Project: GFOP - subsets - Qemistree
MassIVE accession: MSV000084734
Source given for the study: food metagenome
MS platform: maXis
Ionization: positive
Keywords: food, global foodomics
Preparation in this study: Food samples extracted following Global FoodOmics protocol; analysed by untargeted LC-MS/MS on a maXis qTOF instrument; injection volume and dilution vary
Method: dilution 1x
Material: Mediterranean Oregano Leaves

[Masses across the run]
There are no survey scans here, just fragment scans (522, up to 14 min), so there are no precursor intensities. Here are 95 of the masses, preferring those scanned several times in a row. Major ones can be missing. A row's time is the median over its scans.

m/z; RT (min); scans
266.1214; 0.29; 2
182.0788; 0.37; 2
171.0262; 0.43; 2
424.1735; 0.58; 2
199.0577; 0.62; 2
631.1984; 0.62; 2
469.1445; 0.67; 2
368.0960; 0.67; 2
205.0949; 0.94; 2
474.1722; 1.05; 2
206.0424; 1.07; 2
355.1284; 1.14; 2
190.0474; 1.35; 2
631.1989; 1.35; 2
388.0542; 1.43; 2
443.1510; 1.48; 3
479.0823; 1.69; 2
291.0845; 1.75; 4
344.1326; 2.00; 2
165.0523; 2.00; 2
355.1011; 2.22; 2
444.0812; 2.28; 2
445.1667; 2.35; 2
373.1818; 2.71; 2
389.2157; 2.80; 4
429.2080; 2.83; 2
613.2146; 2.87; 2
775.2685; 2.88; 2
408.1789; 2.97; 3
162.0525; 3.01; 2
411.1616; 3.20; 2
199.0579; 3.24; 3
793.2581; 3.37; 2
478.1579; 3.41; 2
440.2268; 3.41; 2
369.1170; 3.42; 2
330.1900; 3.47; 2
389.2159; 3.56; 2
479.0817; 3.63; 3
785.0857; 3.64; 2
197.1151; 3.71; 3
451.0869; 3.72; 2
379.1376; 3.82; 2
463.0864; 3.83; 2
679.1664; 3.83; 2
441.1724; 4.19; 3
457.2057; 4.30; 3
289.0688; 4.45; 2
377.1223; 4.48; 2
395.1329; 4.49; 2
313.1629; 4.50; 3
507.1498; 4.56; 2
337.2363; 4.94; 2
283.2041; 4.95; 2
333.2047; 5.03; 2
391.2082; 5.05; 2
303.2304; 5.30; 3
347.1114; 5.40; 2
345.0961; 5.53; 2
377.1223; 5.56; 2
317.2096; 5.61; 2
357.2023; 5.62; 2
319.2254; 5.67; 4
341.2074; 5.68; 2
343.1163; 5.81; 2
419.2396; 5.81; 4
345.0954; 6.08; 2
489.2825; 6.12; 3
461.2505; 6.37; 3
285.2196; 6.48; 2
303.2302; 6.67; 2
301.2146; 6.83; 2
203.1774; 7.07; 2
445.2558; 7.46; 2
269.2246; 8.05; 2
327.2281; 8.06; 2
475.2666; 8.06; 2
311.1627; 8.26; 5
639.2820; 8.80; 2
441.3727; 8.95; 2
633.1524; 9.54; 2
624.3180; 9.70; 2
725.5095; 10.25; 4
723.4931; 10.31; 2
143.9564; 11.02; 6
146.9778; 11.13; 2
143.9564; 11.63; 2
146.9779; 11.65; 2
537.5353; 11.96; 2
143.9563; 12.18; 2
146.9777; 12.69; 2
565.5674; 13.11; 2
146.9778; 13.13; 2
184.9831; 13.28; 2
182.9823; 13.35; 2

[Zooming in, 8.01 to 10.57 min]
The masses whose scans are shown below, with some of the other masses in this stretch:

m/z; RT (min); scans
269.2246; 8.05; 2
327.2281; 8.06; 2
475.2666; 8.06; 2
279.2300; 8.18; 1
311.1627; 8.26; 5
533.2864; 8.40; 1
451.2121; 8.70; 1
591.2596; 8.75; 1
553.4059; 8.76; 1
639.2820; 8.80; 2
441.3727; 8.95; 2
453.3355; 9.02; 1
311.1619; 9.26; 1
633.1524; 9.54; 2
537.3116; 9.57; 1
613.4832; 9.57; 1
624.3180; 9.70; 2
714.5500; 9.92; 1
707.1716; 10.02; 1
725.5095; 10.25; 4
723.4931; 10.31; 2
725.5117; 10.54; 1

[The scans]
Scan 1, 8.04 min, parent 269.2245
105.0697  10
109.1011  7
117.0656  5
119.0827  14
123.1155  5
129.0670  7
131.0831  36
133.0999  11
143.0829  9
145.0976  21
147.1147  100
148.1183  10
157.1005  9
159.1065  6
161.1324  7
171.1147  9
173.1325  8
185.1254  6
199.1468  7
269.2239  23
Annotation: Assigned ions: 147.1147 C11H15+, 133.0999 C10H13+, 131.0831 C10H11+, 119.0827 C9H11+. Ion formula C20H29+; adduct and structure open.
Structure candidates for C20H30O [M+H-H2O]+, most likely first:
- Dehydroabietinol, CC(C)c1ccc2c(c1)CCC1C(C)(CO)CCCC21C, p=0.25
- something else, p=0.75

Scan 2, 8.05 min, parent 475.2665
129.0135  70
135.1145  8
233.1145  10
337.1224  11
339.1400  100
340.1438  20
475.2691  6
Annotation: Ranked ion formulas (unconfirmed): C25H40NaO7+ 0.20.

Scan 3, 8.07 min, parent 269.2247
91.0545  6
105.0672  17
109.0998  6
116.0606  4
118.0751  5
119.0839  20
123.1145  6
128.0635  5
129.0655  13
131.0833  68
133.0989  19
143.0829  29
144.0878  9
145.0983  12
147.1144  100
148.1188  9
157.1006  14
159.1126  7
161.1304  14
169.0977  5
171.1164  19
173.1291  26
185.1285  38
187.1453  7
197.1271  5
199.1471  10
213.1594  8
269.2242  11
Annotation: Peaks explained: 147.1144 C11H15+, 131.0833 C10H11+. Ion formula C20H29+; adduct and structure open.
Structure candidates for C20H30O [M+H-H2O]+, most likely first:
- Dehydroabietinol, CC(C)c1ccc2c(c1)CCC1C(C)(CO)CCCC21C, p=0.25
- something else, p=0.75

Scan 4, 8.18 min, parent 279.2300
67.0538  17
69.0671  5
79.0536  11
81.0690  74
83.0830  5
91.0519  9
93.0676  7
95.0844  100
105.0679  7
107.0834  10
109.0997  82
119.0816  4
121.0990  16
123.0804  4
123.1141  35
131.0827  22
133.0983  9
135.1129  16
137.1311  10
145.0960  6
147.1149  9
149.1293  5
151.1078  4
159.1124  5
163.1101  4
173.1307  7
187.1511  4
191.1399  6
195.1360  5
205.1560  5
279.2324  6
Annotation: Fragments: 109.0997 C8H13+, 95.0844 C7H11+. C18H30O2, seen as [M+H]+: FA 18:3. Double-bond position and branching are not determined.

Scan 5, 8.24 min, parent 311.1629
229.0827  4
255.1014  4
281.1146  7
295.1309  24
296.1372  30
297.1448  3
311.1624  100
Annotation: Assigned ions: 297.1448 C19H21O3+, 295.1309 C19H19O3+, 281.1146 C18H17O3+, 255.1014 C16H15O3+, 229.0827 C14H13O3+. Formula C20H22O3 ([M+H]+), rings plus double bonds: 10. No structure assigned.

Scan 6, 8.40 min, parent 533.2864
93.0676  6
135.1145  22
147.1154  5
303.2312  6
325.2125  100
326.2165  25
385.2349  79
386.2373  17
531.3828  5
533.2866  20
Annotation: Ranked ion formulas (unconfirmed): C26H46O9P+ 0.10.

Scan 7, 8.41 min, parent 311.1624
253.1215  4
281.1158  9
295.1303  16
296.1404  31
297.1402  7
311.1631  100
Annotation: Ranked ion formulas (unconfirmed): C20H23O3+ 0.81. If right, neutral C20H22O3, [M+H]+. Assuming C20H23O3+: fragment formulas: 295.1303 C19H19O3+, 281.1158 C18H17O3+, 253.1215 C17H17O2+.

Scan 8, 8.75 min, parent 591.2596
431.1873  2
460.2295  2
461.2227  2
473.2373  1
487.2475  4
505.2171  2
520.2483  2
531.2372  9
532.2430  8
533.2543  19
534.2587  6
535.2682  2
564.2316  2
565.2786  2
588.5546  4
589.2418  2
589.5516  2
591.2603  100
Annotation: Neutral losses: C2H4O2 to 531.2372. Ranked ion formulas (unconfirmed): C27H43O14+ 0.13.

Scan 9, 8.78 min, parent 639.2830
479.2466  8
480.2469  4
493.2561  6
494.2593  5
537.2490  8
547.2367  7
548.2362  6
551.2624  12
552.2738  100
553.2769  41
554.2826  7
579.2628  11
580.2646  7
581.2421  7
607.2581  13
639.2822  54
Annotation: Ranked ion formulas (unconfirmed): C41H39N2O5+ 0.16.

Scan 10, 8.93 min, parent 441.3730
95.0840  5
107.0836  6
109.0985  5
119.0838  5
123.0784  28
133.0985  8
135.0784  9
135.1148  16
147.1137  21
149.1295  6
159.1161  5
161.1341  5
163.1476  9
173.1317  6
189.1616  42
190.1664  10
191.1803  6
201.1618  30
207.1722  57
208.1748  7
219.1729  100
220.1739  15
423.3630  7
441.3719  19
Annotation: Assigned product ions: 219.1729 C15H23O+, 207.1722 C14H23O+, 189.1616 C14H21+. Ion C30H49O2+, likely [M+H]+ of C30H48O2; structure open.

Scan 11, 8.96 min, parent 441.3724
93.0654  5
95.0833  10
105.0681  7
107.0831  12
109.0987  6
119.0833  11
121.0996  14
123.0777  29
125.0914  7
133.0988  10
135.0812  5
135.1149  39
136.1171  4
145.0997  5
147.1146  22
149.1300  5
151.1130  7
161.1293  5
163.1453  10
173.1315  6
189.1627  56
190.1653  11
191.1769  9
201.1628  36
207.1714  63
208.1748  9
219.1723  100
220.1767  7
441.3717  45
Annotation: Fragment formulas: 219.1723 C15H23O+, 207.1714 C14H23O+, 189.1627 C14H21+, 135.1149 C10H15+. Ion C30H49O2+, likely [M+H]+ of C30H48O2; structure open.

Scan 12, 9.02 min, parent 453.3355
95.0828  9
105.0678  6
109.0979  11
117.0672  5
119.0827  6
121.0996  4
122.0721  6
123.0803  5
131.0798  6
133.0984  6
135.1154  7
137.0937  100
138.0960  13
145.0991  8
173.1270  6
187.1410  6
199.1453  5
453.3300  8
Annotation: Peaks explained: 145.0991 C11H13+, 137.0937 C9H13O+, 135.1154 C10H15+, 95.0828 C7H11+. Ion formula probably C30H45O3+.

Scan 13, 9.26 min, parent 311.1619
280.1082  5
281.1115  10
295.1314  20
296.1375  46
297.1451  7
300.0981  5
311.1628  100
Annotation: Ranked ion formulas (unconfirmed): C20H23O3+ 0.77; C15H24ClN4O+ 0.09. If right, neutral C20H22O3, [M+H]+. Assuming C20H23O3+: fragments: 295.1314 C19H19O3+, 281.1115 C18H17O3+.

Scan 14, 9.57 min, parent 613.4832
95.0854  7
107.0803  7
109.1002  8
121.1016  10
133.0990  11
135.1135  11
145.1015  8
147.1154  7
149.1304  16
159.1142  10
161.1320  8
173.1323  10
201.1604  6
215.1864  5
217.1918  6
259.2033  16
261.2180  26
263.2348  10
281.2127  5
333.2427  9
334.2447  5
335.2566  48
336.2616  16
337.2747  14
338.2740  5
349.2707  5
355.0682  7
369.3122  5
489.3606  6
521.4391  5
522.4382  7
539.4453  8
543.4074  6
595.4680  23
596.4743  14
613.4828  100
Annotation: Neutral losses: H2O to 595.4680. Ion C39H65O5+, likely [M+H]+ of C39H64O5; structure open. Class: Glycerolipids. A better scan would help confirm this.

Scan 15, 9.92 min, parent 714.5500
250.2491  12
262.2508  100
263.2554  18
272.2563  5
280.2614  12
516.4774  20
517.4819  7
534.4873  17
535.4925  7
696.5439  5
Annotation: Neutral losses: C6H12O6 to 534.4873. Peaks explained: 534.4873 C34H64NO3+, 262.2508 C18H32N+. A weak lead: HexCer 34:2;O3, C40H75NO9, [M+H]+.

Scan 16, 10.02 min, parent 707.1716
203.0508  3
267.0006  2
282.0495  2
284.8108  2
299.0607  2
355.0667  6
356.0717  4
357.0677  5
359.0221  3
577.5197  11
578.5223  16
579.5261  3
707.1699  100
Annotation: Likely siloxane background ion. A better scan would help confirm this.

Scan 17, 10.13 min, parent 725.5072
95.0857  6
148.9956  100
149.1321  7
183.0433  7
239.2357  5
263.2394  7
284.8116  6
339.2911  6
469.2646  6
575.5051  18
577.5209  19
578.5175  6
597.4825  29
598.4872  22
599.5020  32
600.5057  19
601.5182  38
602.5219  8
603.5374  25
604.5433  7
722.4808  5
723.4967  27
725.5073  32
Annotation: Ion formula C41H74O8P+; adduct and structure open. A better scan would help confirm this.

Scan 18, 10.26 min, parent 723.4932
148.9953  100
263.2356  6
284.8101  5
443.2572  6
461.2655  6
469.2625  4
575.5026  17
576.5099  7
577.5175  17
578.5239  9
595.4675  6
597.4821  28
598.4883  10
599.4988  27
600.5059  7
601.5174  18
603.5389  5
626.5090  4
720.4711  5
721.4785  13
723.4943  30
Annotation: Ion C41H72O8P+, likely [M+H]+ of C41H71O8P; structure open. A better scan would help confirm this.

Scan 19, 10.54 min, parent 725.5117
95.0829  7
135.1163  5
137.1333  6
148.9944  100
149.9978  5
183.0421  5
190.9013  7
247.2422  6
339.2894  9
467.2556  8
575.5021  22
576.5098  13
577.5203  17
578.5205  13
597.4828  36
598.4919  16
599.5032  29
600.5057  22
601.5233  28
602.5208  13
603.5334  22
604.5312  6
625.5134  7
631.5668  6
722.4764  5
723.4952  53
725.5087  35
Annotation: Ion formula probably C41H74O8P+. A better scan would help confirm this.

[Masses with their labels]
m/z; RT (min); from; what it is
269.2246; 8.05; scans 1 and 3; C20H29+
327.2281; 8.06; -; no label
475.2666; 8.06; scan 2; no label
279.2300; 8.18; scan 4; putatively FA 18:3, C18H30O2 [M+H]+
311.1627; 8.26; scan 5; probably C20H22O3 [M+H]+
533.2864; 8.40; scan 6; no label
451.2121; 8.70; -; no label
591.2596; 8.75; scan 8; no label
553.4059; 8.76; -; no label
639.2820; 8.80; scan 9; no label
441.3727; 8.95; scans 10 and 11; probably C30H48O2 [M+H]+
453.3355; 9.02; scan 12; tentatively C30H45O3+
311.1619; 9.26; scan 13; no label
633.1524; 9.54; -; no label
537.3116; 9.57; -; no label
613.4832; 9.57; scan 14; probably C39H64O5 [M+H]+
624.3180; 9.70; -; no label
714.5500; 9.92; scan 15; tentatively HexCer 34:2;O3, C40H75NO9 [M+H]+
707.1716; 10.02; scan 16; probably a siloxane background ion
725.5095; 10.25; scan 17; probably C41H74O8P+
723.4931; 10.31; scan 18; probably C41H71O8P [M+H]+
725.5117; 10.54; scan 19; tentatively C41H74O8P+